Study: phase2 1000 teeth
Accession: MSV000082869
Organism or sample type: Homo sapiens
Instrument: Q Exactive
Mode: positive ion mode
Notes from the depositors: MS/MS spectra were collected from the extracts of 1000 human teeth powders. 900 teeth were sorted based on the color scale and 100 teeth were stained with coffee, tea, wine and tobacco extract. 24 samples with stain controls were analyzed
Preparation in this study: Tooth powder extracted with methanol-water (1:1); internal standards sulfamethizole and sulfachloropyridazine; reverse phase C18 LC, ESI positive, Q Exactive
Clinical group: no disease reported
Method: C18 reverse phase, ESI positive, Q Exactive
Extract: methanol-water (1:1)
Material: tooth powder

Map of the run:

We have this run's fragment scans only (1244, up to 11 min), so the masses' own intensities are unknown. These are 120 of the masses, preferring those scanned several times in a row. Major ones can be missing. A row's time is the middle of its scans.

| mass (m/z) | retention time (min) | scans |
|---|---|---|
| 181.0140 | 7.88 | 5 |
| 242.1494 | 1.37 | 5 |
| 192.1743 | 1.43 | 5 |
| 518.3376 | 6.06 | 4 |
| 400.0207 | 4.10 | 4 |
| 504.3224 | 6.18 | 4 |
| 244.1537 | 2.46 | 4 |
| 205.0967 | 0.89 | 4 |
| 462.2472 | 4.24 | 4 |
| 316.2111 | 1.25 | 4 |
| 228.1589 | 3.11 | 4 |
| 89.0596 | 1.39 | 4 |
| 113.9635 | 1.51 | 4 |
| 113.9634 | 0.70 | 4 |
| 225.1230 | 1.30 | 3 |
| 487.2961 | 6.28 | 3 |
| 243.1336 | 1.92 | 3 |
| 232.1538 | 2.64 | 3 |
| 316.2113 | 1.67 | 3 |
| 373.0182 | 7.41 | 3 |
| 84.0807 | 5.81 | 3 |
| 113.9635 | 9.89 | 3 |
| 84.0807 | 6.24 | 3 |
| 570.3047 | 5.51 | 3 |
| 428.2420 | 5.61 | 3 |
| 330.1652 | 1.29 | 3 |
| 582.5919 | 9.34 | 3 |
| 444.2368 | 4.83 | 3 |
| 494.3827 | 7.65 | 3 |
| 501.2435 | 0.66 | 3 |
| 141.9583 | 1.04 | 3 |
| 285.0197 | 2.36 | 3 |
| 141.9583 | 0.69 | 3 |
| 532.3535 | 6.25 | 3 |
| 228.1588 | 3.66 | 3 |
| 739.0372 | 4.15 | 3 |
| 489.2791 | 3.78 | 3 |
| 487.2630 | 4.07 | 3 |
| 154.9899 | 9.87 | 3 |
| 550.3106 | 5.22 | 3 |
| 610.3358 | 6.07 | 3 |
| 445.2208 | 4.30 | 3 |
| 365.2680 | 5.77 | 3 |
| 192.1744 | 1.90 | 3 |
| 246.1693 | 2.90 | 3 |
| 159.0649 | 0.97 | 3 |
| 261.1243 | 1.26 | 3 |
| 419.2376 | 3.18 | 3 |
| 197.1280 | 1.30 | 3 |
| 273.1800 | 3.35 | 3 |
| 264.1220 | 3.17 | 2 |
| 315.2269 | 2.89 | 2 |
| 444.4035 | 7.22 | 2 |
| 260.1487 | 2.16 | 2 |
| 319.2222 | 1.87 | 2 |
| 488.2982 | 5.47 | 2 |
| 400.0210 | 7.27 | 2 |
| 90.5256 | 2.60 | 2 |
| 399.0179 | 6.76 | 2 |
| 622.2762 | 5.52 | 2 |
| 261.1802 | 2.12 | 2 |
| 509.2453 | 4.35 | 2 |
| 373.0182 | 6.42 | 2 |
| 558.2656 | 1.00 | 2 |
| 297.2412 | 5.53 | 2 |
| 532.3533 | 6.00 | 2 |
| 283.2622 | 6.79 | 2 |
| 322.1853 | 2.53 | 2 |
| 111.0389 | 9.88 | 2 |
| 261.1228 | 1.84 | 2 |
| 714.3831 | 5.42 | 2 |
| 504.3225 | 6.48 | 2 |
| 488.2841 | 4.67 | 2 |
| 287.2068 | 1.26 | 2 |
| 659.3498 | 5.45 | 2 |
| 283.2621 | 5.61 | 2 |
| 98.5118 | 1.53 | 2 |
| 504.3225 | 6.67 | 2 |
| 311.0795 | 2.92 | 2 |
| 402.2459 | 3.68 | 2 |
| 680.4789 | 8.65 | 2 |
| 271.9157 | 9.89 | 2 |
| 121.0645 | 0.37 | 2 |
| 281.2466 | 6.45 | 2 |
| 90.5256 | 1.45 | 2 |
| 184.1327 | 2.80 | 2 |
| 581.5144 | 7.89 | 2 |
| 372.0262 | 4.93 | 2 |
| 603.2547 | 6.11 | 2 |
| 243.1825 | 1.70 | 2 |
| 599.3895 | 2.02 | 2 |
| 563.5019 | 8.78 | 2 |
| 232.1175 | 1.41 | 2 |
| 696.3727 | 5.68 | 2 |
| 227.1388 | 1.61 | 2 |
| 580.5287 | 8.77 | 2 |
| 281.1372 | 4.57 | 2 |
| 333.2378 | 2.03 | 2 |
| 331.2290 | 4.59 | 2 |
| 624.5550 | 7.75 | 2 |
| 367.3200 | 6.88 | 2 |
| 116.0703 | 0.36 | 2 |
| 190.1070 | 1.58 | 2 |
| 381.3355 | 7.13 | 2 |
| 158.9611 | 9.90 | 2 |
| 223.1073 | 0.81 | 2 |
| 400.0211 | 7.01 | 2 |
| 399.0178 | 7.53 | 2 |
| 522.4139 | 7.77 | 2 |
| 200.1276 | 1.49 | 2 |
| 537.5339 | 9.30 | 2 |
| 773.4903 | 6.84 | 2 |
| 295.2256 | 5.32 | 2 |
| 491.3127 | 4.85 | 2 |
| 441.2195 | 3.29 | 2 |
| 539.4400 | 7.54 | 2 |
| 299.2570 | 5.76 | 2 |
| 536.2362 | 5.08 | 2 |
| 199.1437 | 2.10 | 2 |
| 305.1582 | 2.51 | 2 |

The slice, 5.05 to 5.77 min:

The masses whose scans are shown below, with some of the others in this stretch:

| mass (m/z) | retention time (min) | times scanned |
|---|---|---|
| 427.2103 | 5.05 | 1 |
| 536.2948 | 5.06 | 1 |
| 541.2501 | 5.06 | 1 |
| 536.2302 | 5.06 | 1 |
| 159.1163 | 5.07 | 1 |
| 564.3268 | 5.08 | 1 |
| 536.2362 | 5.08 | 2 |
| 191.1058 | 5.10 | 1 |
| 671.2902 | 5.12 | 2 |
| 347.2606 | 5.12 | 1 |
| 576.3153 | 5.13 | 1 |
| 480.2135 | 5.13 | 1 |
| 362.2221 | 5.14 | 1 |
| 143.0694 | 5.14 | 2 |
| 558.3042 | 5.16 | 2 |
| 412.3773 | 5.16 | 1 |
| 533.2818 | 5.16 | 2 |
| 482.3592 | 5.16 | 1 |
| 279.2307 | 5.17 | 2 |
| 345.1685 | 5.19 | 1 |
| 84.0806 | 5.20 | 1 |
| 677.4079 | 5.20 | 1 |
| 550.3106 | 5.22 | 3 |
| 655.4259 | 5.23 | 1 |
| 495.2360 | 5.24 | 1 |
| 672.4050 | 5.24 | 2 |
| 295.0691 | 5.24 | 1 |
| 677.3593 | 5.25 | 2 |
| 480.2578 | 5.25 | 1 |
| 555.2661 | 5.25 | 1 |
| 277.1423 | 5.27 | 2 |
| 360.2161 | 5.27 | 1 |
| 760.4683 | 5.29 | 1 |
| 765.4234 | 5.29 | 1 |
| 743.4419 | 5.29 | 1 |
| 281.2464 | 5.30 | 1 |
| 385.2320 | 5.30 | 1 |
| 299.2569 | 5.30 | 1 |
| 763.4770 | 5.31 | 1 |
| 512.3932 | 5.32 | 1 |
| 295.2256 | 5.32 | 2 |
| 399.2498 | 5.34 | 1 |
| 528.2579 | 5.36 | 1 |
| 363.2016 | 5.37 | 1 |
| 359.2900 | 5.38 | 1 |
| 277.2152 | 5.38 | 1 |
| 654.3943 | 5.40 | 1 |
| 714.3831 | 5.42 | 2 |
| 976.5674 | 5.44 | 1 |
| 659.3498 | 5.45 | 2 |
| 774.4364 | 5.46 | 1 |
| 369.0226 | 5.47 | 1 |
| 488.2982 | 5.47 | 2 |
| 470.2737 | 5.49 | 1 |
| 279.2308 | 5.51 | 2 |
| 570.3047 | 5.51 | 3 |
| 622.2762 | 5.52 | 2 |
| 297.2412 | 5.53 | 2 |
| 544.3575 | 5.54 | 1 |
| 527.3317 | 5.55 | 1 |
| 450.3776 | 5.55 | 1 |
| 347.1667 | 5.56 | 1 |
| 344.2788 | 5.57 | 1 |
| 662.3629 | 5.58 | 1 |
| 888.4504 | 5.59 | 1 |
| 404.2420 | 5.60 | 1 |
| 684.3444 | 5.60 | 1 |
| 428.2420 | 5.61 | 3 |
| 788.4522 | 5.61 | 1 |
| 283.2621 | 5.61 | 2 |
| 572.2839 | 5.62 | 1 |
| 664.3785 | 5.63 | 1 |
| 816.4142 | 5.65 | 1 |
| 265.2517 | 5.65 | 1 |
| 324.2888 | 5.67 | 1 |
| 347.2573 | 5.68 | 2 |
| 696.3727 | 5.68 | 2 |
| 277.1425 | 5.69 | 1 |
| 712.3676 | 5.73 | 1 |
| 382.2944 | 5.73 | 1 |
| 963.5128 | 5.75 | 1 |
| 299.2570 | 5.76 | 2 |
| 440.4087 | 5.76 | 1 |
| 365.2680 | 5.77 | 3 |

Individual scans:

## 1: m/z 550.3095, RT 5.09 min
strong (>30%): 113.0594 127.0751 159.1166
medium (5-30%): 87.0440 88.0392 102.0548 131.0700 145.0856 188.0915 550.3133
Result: Likely formula C28H40N2O8 ([M+NH4]+, ion C28H44N3O8+).
Chance of each structure for C28H40N2O8 [M+NH4]+: C=C(C)C(=O)OCC(C)OC(=O)NC(C)(C)c1cccc(C(C)(C)NC(=O)OC(C)COC(=O)C(=C)C)c1: 0.18; C=C(C)C(=O)OCCCOC(=O)NC(C)(C)c1cccc(C(C)(C)NC(=O)OCCCOC(=O)C(=C)C)c1 (in silico): 0.11; something else: 0.71
Peaks: 550.3133 = precursor; 188.0915 = C8H14NO4+; 159.1166 = C12H15+; 145.0856 = C7H13O3+; 131.0700 = C6H11O3+; 127.0751 = C7H11O2+; 113.0594 = C6H9O2+; 102.0548 = C4H8NO2+; 88.0392 = C3H6NO2+; 87.0440 = C4H7O2+

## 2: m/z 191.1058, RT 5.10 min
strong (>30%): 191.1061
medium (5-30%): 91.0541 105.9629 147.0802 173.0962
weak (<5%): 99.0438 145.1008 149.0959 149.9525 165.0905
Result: Ion formula C12H15O2+; adduct and structure open.
Peaks: 191.1061 = precursor; 173.0962 = C12H13O+ (H2O lost); 165.0905 = C10H13O2+ (C2H2 lost); 149.0959 = C10H13O+ (C2H2O lost); 147.0802 = C10H11O+ (C2H4O lost); 145.1008 = C11H13+ (CH2O2 lost); 99.0438 = C5H7O2+ (C7H8 lost); 91.0541 = C7H7+

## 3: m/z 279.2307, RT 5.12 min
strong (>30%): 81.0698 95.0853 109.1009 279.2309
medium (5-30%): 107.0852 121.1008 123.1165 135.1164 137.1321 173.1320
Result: FA 18:3, C18H30O2, [M+H]+ (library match).
Peaks: 279.2309 = precursor; 137.1321 = C10H17+; 135.1164 = C10H15+; 123.1165 = C9H15+; 121.1008 = C9H13+; 109.1009 = C8H13+; 107.0852 = C8H11+; 95.0853 = C7H11+; 81.0698 = C6H9+

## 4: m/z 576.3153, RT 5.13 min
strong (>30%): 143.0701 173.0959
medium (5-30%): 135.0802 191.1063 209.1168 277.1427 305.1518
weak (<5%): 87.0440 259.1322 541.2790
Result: Best ion formula, uncertain: C31H46NO9+. Another ion of the same compound would help confirm this.
Peaks: 541.2790 = C31H41O8+ (H2O + NH3 lost); 305.1518 = C21H21O2+; 277.1427 = C16H21O4+; 259.1322 = C16H19O3+; 209.1168 = C12H17O3+; 191.1063 = C12H15O2+; 173.0959 = C12H13O+; 143.0701 = C7H11O3+; 135.0802 = C9H11O+

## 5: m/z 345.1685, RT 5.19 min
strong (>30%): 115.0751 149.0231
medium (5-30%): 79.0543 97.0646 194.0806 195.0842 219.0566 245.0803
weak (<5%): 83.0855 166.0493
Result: Best ion formula, uncertain: C20H25O5+.
Peaks: 245.0803 = C14H13O4+; 149.0231 = C8H5O3+; 115.0751 = C6H11O2+; 97.0646 = C6H9O+; 79.0543 = C6H7+

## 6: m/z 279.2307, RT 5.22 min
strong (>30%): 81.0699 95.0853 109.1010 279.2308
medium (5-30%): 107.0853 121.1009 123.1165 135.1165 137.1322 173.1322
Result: [M+H]+ of FA 18:3, C18H30O2; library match, given at the level the spectrum supports.
Peaks: 279.2308 = precursor; 137.1322 = C10H17+; 135.1165 = C10H15+; 123.1165 = C9H15+; 121.1009 = C9H13+; 109.1010 = C8H13+; 107.0853 = C8H11+; 95.0853 = C7H11+; 81.0699 = C6H9+

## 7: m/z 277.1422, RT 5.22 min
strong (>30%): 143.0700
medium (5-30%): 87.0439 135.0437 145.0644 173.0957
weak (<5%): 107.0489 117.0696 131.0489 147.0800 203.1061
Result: Best ion formula, uncertain: C16H21O4+.
Peaks: 203.1061 = C13H15O2+ (C3H6O2 lost); 173.0957 = C12H13O+; 145.0644 = C10H9O+; 143.0700 = C7H11O3+; 135.0437 = C8H7O2+; 87.0439 = C4H7O2+

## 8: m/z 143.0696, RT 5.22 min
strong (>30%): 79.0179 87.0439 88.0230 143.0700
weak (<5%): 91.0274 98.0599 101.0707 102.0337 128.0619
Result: Ion formula C7H11O3+; adduct and structure open.
Chance of each structure for C7H10O3 [M+H]+: Glycidyl methacrylate, C=C(C)C(=O)OCC1CO1: 0.13; Diallyl carbonate, C=CCOC(=O)OCC=C: 0.04; something else: 0.83
Peaks: 143.0700 = precursor; 87.0439 = C4H7O2+ (C3H4O lost); 79.0179 = C5H3O+

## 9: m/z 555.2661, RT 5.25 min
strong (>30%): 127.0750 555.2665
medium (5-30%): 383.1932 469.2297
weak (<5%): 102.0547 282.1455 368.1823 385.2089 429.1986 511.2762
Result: Appears at about the same time as scan 1, and the two masses fit one molecule, C28H40N2O8, as [M+NH4]+ there and [M+Na]+ here. The ion is then C28H40N2NaO8+.
Peaks: 555.2665 = precursor; 469.2297 = C24H34N2NaO6+ (C4H6O2 lost); 429.1986 = C21H30N2NaO6+; 385.2089 = C20H30N2NaO4+; 383.1932 = C20H28N2NaO4+; 368.1823 = C20H27NNaO4+; 282.1455 = C16H21NNaO2+; 127.0750 = C7H11O2+; 102.0547 = C4H8NO2+

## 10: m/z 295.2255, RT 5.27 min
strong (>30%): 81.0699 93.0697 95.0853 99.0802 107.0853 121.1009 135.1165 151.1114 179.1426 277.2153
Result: Likely formula C18H30O3 ([M+H]+, ion C18H31O3+).
Peaks: 277.2153 = C18H29O2+ (H2O lost); 179.1426 = C12H19O+; 151.1114 = C10H15O+; 135.1165 = C10H15+; 121.1009 = C9H13+; 107.0853 = C8H11+; 99.0802 = C6H11O+; 95.0853 = C7H11+; 93.0697 = C7H9+; 81.0699 = C6H9+

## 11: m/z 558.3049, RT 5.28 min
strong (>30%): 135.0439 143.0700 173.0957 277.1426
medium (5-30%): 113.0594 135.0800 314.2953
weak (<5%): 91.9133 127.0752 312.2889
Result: Likely formula C31H40O8 ([M+NH4]+, ion C31H44NO8+).
Chance of each structure for C31H40O8 [M+NH4]+: C=C(C)C(=O)OCC(O)COc1ccc(C(C)(C)c2ccc(OCC(COC(=O)C(=C)C)OCC)cc2)cc1 (in silico): 0.16; C=C(C)C(=O)OCC(O)COc1c(C)cc(Cc2cc(C)c(OCC(O)COC(=O)C(=C)C)c(C)c2)cc1C: 0.07; something else: 0.77
Peaks: 312.2889 = C19H38NO2+; 277.1426 = C16H21O4+; 173.0957 = C12H13O+; 143.0700 = C7H11O3+; 135.0800 = C9H11O+; 135.0439 = C8H7O2+; 127.0752 = C7H11O2+; 113.0594 = C6H9O2+

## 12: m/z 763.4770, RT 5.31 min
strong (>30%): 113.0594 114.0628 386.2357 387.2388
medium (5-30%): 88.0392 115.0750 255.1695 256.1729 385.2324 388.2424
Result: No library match. No confident formula. By mass alone: 115.0750 C6H11O2+, 113.0594 C6H9O2+, 88.0392 C3H6NO2+.

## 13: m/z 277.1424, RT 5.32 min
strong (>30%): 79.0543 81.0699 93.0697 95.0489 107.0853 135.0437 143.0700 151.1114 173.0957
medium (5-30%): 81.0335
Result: Ion formula C16H21O4+; adduct and structure open.
Peaks: 173.0957 = C12H13O+; 151.1114 = C10H15O+; 143.0700 = C7H11O3+; 135.0437 = C8H7O2+; 107.0853 = C8H11+; 95.0489 = C6H7O+; 93.0697 = C7H9+; 81.0699 = C6H9+; 81.0335 = C5H5O+; 79.0543 = C6H7+

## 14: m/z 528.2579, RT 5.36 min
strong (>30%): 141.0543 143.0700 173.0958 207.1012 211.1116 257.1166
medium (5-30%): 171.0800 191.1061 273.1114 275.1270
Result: Likely formula C29H34O8 ([M+NH4]+, ion C29H38NO8+). Likely class: Benzene and substituted derivatives.
Peaks: 275.1270 = C16H19O4+; 273.1114 = C16H17O4+; 257.1166 = C16H17O3+; 211.1116 = C15H15O+; 207.1012 = C12H15O3+; 191.1061 = C12H15O2+; 173.0958 = C12H13O+; 171.0800 = C12H11O+; 143.0700 = C7H11O3+; 141.0543 = C7H9O3+

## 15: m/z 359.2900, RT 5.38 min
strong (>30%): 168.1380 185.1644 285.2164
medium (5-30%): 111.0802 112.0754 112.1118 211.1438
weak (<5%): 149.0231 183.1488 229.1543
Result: Likely formula C19H38N2O4 ([M+H]+, ion C19H39N2O4+).
Chance of each structure for C19H38N2O4 [M+H]+: butyl N-[9-(butoxycarbonylamino)nonyl]carbamate, CCCCOC(=O)NCCCCCCCCCNC(=O)OCCCC: 0.24; something else: 0.76
Peaks: 285.2164 = C15H29N2O3+ (C4H10O lost); 185.1644 = C10H21N2O+; 183.1488 = C10H19N2O+; 168.1380 = C10H18NO+; 112.1118 = C7H14N+; 112.0754 = C6H10NO+; 111.0802 = C7H11O+

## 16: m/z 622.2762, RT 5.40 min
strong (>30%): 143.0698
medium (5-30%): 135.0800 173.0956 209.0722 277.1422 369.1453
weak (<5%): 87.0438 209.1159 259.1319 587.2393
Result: Likely formula C32H41ClO9 ([M+NH4]+, ion C32H45ClNO9+).
Chance of each structure for C32H41ClO9 [M+NH4]+: C=C(C)C(=O)OCC(O)COc1ccc(C(C)(C)c2ccc(OCC(CCl)OCC(O)COC(=O)C(=C)C)cc2)cc1 (in silico): 0.12; something else: 0.88
Peaks: 369.1453 = C19H26ClO5+; 277.1422 = C16H21O4+; 209.0722 = C12H14ClO+; 173.0956 = C12H13O+; 143.0698 = C7H11O3+; 135.0800 = C9H11O+; 87.0438 = C4H7O2+

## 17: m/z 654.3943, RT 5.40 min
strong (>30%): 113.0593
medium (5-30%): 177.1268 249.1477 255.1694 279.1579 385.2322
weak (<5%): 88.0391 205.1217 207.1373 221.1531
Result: Best ion formula, uncertain: C33H56N3O10+. Likely class: Carboxylic acids and derivatives.
Peaks: 385.2322 = C19H33N2O6+; 279.1579 = C16H23O4+; 255.1694 = C13H23N2O3+; 249.1477 = C15H21O3+; 177.1268 = C12H17O+; 113.0593 = C6H9O2+

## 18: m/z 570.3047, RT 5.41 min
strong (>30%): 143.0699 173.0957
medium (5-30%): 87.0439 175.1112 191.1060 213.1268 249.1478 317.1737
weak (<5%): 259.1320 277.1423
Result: Likely formula C32H40O8 ([M+NH4]+, ion C32H44NO8+).
Peaks: 317.1737 = C19H25O4+; 249.1478 = C15H21O3+; 213.1268 = C15H17O+; 191.1060 = C12H15O2+; 175.1112 = C12H15O+; 173.0957 = C12H13O+; 143.0699 = C7H11O3+; 87.0439 = C4H7O2+

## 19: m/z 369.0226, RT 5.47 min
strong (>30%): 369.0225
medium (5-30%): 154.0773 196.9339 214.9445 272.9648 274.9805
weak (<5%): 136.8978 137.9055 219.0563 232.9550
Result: Reads as inorganic or metal-containing ion.

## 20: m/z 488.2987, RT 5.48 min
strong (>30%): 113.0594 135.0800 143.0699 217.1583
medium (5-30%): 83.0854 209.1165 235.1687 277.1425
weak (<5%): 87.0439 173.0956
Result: Likely formula C28H38O6 ([M+NH4]+, ion C28H42NO6+). A better scan would help confirm this.
Peaks: 277.1425 = C16H21O4+; 235.1687 = C15H23O2+; 217.1583 = C15H21O+; 209.1165 = C12H17O3+; 143.0699 = C7H11O3+; 135.0800 = C9H11O+; 113.0594 = C6H9O2+; 87.0439 = C4H7O2+; 83.0854 = C6H11+

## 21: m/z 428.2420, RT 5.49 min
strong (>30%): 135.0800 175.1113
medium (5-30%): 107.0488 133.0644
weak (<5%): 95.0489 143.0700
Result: Ion formula C25H34NO5+; adduct and structure open.
Peaks: 175.1113 = C12H15O+; 135.0800 = C9H11O+; 133.0644 = C9H9O+; 107.0488 = C7H7O+

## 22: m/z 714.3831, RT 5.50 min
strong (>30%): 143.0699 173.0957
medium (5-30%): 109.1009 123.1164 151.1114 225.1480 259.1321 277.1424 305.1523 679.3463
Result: Best ion formula, uncertain: C39H56NO11+. Another ion of the same compound would help confirm this.
Peaks: 679.3463 = C39H51O10+ (H2O + NH3 lost); 305.1523 = C21H21O2+; 277.1424 = C16H21O4+; 259.1321 = C16H19O3+; 225.1480 = C13H21O3+; 173.0957 = C12H13O+; 151.1114 = C10H15O+; 143.0699 = C7H11O3+; 123.1164 = C9H15+; 109.1009 = C8H13+

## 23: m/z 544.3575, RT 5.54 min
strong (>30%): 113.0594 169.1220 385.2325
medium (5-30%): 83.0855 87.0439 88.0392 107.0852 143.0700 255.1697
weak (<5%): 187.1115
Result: Best ion formula, uncertain: C27H50N3O8+.
Peaks: 385.2325 = C19H33N2O6+; 255.1697 = C13H23N2O3+; 169.1220 = C10H17O2+; 143.0700 = C7H11O3+; 113.0594 = C6H9O2+; 107.0852 = C8H11+; 88.0392 = C3H6NO2+; 87.0439 = C4H7O2+; 83.0855 = C6H11+

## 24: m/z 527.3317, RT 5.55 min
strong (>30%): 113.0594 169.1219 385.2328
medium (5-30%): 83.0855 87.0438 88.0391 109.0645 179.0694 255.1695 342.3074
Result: Best ion formula, uncertain: C27H47N2O8+.
Peaks: 385.2328 = C19H33N2O6+; 255.1695 = C13H23N2O3+; 179.0694 = C10H11O3+; 169.1219 = C10H17O2+; 113.0594 = C6H9O2+; 109.0645 = C7H9O+; 88.0391 = C3H6NO2+; 87.0438 = C4H7O2+; 83.0855 = C6H11+

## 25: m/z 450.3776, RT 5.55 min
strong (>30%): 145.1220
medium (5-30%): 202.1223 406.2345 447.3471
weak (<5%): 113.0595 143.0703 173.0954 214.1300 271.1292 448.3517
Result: Best ion formula, uncertain: C24H52NO6+.
Peaks: 145.1220 = C8H17O2+

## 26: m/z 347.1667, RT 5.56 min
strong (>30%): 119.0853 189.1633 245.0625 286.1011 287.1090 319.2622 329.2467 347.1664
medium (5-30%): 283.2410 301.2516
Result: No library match. Tentative formulas, best first: C14H28NaO8+, score 0.08. By mass alone: 119.0853 C9H11+.

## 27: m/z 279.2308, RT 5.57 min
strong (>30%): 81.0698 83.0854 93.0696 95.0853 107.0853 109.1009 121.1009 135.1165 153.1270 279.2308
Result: Ion formula C18H31O2+; adduct and structure open. Likely class: Fatty Acyls.
Peaks: 279.2308 = precursor; 153.1270 = C10H17O+; 135.1165 = C10H15+; 121.1009 = C9H13+; 109.1009 = C8H13+; 107.0853 = C8H11+; 95.0853 = C7H11+; 93.0696 = C7H9+; 83.0854 = C6H11+; 81.0698 = C6H9+

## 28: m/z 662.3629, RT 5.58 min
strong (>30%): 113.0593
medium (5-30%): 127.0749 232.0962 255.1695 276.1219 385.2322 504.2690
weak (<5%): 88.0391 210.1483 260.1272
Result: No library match. Tentative formulas, best first: C34H52N3O10+, score 0.13. By mass alone: 127.0749 C7H11O2+, 113.0593 C6H9O2+.

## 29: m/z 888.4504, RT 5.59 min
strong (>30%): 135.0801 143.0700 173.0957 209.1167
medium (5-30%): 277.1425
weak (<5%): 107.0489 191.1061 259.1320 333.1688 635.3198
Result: Likely formula C50H62O13 ([M+NH4]+, ion C50H66NO13+).
Chance of each structure for C50H62O13 [M+NH4]+: C=C(C)C(=O)OCC(O)COc1ccc(C(C)(C)c2ccc(OCC(O)COCC(O)COc3ccc(C(C)(C)c4ccc(OCC(O)COC(=O)C(=C)C)cc4)cc3)cc2)cc1 (in silico): 0.16; CC=CC(=O)OCC(O)COc1ccc(C(C)(C)c2ccc(OCC(O)COCC(O)COc3ccc(C(C)(C)c4ccc(OCC(O)COC(=O)C=CC)cc4)cc3)cc2)cc1 (in silico): 0.05; something else: 0.79
Peaks: 277.1425 = C16H21O4+; 259.1320 = C16H19O3+; 209.1167 = C12H17O3+; 191.1061 = C12H15O2+; 173.0957 = C12H13O+; 143.0700 = C7H11O3+; 135.0801 = C9H11O+

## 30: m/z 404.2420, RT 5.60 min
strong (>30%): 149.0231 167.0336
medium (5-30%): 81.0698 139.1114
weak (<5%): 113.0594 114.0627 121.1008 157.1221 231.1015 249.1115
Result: Ion formula C23H34NO5+; adduct and structure open.
Peaks: 167.0336 = C8H7O4+; 149.0231 = C8H5O3+; 139.1114 = C9H15O+; 113.0594 = C6H9O2+; 81.0698 = C6H9+

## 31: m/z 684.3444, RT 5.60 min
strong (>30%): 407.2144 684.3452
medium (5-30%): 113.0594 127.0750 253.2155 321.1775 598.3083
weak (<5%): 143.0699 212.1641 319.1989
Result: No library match. No confident formula. By mass alone: 143.0699 C7H11O3+, 127.0750 C7H11O2+, 113.0594 C6H9O2+.

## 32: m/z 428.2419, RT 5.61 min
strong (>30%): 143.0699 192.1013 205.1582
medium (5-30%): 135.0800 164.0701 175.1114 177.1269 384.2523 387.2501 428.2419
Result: Ion formula C25H34NO5+; adduct and structure open.
Chance of each structure for C25H33NO5 [M+H]+: CC1=CCCC2(C)OC2C2OC(=O)C(CN(C)CC(=O)OCc3ccccc3)C2CC1: 0.10; CC1CCCC2(C)CC3OC(=O)C(CN(C)CC4COc5ccccc5O4)C3C3OC132 (in silico): 0.04; COc1ccc(C(=O)CN(C)CC2C(=O)OC3CC4(C)CCCC(C)C45OC5C32)cc1 (in silico): 0.03; something else: 0.83
Peaks: 428.2419 = precursor; 384.2523 = C24H34NO3+ (CO2 lost); 205.1582 = C14H21O+; 192.1013 = C11H14NO2+; 177.1269 = C12H17O+; 175.1114 = C12H15O+; 164.0701 = C9H10NO2+; 143.0699 = C7H11O3+; 135.0800 = C9H11O+

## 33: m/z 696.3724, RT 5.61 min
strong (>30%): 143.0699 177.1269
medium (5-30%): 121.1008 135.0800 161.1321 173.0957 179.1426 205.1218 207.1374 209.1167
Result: Likely formula C39H50O10 ([M+NH4]+, ion C39H54NO10+).
Peaks: 209.1167 = C12H17O3+; 207.1374 = C13H19O2+; 205.1218 = C13H17O2+; 179.1426 = C12H19O+; 177.1269 = C12H17O+; 173.0957 = C12H13O+; 161.1321 = C12H17+; 143.0699 = C7H11O3+; 135.0800 = C9H11O+; 121.1008 = C9H13+

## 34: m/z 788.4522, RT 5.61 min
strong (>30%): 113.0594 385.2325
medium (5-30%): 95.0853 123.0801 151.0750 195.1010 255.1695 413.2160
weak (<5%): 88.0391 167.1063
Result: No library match. No confident formula. By mass alone: 123.0801 C8H11O+, 113.0594 C6H9O2+, 95.0853 C7H11+.

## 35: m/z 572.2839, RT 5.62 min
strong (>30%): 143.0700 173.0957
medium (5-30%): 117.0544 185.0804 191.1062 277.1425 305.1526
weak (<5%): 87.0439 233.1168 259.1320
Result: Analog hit: {(Propane-2,2-diyl)bis[(4,1-phenylene)oxy]-2-hydroxypropane-3,1-diyl} bis(2-methylprop-2-enoate) | C=C(C)C(=O)OCC(O)COc1ccc(C(C)(C)c2ccc(OCC(O)COC(=O)C(=C)C)cc2)cc1 | [M+NH4]+ | delta +42.0106 | +C2H2O. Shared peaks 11, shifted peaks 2. Ion C31H42NO9+, neutral C31H38O9. Treat the relationship as a lead only.
Peaks: 305.1526 = C21H21O2+; 277.1425 = C16H21O4+; 259.1320 = C16H19O3+; 233.1168 = C14H17O3+; 191.1062 = C12H15O2+; 185.0804 = C9H13O4+; 173.0957 = C12H13O+; 143.0700 = C7H11O3+; 87.0439 = C4H7O2+

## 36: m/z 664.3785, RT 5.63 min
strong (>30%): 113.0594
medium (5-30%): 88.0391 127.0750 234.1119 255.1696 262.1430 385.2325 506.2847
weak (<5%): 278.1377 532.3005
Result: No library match. Tentative formulas, best first: C34H54N3O10+, score 0.22. By mass alone: 127.0750 C7H11O2+, 113.0594 C6H9O2+, 88.0391 C3H6NO2+.

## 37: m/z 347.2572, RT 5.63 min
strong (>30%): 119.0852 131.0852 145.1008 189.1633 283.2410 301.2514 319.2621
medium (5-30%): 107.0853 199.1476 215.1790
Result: Level 3: related to the [M+H-H2O]+ ion of a known compound, CC1(C(=O)O)CCCC2(C)C1CCC13CC(CCC21)C1(CO)OC31, with +C2H6 (+30.0470 Da). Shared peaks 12, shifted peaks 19. That gives C22H35O3+. Treat the relationship as a lead only.
Peaks: 301.2514 = C21H33O+ (CH2O2 lost); 283.2410 = C21H31+ (CH2O2 + H2O lost); 215.1790 = C16H23+; 199.1476 = C15H19+; 189.1633 = C14H21+; 145.1008 = C11H13+; 131.0852 = C10H11+; 119.0852 = C9H11+; 107.0853 = C8H11+

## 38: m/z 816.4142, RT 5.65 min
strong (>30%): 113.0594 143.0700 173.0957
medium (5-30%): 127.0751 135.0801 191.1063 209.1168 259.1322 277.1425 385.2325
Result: Best ion formula, uncertain: C43H62NO14+.
Peaks: 277.1425 = C16H21O4+; 259.1322 = C16H19O3+; 209.1168 = C12H17O3+; 191.1063 = C12H15O2+; 173.0957 = C12H13O+; 143.0700 = C7H11O3+; 135.0801 = C9H11O+; 127.0751 = C7H11O2+; 113.0594 = C6H9O2+

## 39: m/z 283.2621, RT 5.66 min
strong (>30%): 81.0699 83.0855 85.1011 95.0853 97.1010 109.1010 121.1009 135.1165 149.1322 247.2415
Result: Ion formula C18H35O2+; adduct and structure open.
Peaks: 247.2415 = C18H31+ (2 H2O lost); 149.1322 = C11H17+; 135.1165 = C10H15+; 121.1009 = C9H13+; 109.1010 = C8H13+; 97.1010 = C7H13+; 95.0853 = C7H11+; 85.1011 = C6H13+; 83.0855 = C6H11+; 81.0699 = C6H9+

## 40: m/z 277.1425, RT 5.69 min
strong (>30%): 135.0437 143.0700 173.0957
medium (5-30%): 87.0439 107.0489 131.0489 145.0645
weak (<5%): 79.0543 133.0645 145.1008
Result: Best ion formula, uncertain: C16H21O4+.
Chance of each structure for C16H20O4 [M+H]+: C=C(C)C(=O)OCC(O)COc1ccc2c(c1)C2CC: 0.08; C=CCc1ccccc1OCC(O)COC(=O)C(=C)C (in silico): 0.04; something else: 0.88
Peaks: 173.0957 = C12H13O+; 145.1008 = C11H13+; 145.0645 = C10H9O+; 143.0700 = C7H11O3+; 135.0437 = C8H7O2+; 133.0645 = C9H9O+; 131.0489 = C9H7O+; 107.0489 = C7H7O+; 87.0439 = C4H7O2+; 79.0543 = C6H7+

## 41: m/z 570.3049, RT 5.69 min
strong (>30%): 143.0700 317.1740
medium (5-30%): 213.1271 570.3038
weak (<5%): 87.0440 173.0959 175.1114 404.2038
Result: Likely formula C32H40O8 ([M+NH4]+, ion C32H44NO8+). Likely class: Benzene and substituted derivatives.
Peaks: 570.3038 = precursor; 317.1740 = C19H25O4+; 213.1271 = C15H17O+; 143.0700 = C7H11O3+

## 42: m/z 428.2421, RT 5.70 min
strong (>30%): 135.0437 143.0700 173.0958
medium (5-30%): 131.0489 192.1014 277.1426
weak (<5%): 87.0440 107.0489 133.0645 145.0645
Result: Best ion formula, uncertain: C25H34NO5+.
Peaks: 277.1426 = C16H21O4+; 192.1014 = C11H14NO2+; 173.0958 = C12H13O+; 143.0700 = C7H11O3+; 135.0437 = C8H7O2+; 133.0645 = C9H9O+; 131.0489 = C9H7O+

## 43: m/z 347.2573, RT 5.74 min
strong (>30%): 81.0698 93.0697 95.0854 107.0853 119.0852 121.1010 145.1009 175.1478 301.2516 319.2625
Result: Level 3: related to the [M+H-2H2O]+ ion of a known compound, CC1CCC2(CO)C(C(=O)O)=CCCC2C1(C)CCC(CO)CCO, with +C2H4 (+28.0313 Da). (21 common, 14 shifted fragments) Ion formula C22H35O3+. Treat the relationship as a lead only.
Peaks: 301.2516 = C21H33O+ (CH2O2 lost); 175.1478 = C13H19+; 145.1009 = C11H13+; 121.1010 = C9H13+; 119.0852 = C9H11+; 107.0853 = C8H11+; 95.0854 = C7H11+; 93.0697 = C7H9+; 81.0698 = C6H9+

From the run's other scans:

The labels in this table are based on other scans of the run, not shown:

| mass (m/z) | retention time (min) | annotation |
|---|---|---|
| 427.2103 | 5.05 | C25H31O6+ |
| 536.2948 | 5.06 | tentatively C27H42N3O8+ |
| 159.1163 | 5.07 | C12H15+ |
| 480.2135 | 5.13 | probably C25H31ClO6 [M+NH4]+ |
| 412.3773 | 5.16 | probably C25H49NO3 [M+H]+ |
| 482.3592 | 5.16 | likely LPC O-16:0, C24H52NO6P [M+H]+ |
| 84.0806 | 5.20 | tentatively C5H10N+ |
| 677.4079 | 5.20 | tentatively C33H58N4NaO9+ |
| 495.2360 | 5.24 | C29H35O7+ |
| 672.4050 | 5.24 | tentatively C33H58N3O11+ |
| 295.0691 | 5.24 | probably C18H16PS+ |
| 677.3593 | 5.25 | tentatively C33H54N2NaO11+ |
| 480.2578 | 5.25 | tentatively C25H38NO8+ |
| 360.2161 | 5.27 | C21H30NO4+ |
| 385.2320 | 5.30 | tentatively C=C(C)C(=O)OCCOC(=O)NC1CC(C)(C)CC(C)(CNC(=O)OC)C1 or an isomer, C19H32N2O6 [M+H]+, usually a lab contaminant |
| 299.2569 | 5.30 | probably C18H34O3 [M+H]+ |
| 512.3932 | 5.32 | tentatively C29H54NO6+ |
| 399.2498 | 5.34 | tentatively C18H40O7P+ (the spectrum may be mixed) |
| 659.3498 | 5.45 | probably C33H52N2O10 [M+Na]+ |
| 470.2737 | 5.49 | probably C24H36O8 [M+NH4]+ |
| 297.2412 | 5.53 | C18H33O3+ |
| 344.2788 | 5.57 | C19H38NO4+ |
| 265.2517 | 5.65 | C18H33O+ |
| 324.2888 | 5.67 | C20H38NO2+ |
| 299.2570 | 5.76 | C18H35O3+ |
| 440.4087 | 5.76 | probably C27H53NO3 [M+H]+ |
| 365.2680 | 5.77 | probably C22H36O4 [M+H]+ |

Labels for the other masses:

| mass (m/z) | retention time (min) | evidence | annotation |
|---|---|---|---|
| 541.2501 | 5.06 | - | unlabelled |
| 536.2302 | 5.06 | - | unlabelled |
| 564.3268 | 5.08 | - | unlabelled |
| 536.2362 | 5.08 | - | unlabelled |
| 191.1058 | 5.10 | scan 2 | C12H15O2+ |
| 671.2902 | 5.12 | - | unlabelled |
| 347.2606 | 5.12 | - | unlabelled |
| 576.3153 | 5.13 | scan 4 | tentatively C31H46NO9+ |
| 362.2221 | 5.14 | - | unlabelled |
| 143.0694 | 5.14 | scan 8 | C7H11O3+ |
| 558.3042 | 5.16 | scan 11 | probably C31H40O8 [M+NH4]+ |
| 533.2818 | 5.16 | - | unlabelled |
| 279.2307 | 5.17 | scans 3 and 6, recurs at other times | putatively FA 18:3, C18H30O2 [M+H]+ (perhaps background, or a peak's tail) |
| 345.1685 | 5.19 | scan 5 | tentatively C20H25O5+ |
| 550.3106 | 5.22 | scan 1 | probably C28H40N2O8 [M+NH4]+ |
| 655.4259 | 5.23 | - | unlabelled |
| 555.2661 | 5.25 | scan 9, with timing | probably [M+Na]+ of the molecule that gives 550.3106 (C28H40N2O8) |
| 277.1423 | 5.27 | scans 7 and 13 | tentatively C16H21O4+ |
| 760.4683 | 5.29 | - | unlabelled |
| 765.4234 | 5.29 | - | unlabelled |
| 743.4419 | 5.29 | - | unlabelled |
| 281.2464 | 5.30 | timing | probably [M+H-H2O]+ of the molecule that gives 299.2569 (C18H34O3) |
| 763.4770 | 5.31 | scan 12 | unlabelled |
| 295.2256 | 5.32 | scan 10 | probably C18H30O3 [M+H]+ |
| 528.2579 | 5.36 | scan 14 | probably C29H34O8 [M+NH4]+ |
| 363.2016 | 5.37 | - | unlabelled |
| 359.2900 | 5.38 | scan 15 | probably C19H38N2O4 [M+H]+ |
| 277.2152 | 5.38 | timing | probably [M+H-H2O]+ of the molecule that gives 295.2256 (C18H30O3) |
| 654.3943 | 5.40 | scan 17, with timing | probably [M+NH4]+ of the molecule that gives 659.3498 (C33H52N2O10) |
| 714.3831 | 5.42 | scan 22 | tentatively C39H56NO11+ |
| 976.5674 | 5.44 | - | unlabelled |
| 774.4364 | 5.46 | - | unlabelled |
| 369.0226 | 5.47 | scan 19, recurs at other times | probably an inorganic or metal-containing ion (perhaps background, or a peak's tail) |
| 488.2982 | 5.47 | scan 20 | probably C28H38O6 [M+NH4]+ |
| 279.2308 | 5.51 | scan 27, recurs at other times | C18H31O2+ (perhaps background, or a peak's tail) |
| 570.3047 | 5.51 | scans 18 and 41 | probably C32H40O8 [M+NH4]+ |
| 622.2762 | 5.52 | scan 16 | probably C32H41ClO9 [M+NH4]+ |
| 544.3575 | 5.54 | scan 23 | tentatively C27H50N3O8+ |
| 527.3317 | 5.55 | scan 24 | tentatively C27H47N2O8+ |
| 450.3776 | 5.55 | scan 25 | tentatively C24H52NO6+ |
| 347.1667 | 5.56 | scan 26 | unlabelled |
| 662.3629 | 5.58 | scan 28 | unlabelled |
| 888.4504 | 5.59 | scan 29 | probably C50H62O13 [M+NH4]+ |
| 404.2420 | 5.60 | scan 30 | C23H34NO5+ |
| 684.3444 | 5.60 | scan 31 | unlabelled |
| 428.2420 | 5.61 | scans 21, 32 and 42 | C25H34NO5+ |
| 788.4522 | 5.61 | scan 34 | unlabelled |
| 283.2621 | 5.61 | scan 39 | C18H35O2+ |
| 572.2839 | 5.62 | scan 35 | probably C31H38O9 [M+NH4]+ |
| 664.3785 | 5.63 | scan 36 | unlabelled |
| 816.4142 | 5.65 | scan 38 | tentatively C43H62NO14+ |
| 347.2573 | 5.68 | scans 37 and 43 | C22H35O3+ |
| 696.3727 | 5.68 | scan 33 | probably C39H50O10 [M+NH4]+ |
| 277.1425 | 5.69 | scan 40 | tentatively C16H21O4+ |
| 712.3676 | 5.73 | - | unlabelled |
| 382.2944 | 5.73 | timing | probably [M+NH4]+ of the molecule that gives 365.2680 (C22H36O4) |
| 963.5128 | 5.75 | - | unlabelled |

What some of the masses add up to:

- At 5.22 min, 2 masses probably come from one molecule, C28H40N2O8: 550.3106 [M+NH4]+ and 555.2661 [M+Na]+.
- At 5.30 min, 2 masses probably come from one molecule, C18H34O3: 299.2569 [M+H]+ and 281.2464 [M+H-H2O]+.
- At 5.32 min, 2 masses probably come from one molecule, C18H30O3: 295.2256 [M+H]+ and 277.2152 [M+H-H2O]+.
- At 5.45 min, 2 masses probably come from one molecule, C33H52N2O10: 659.3498 [M+Na]+ and 654.3943 [M+NH4]+.
- At 5.77 min, 2 masses probably come from one molecule, C22H36O4: 365.2680 [M+H]+ and 382.2944 [M+NH4]+.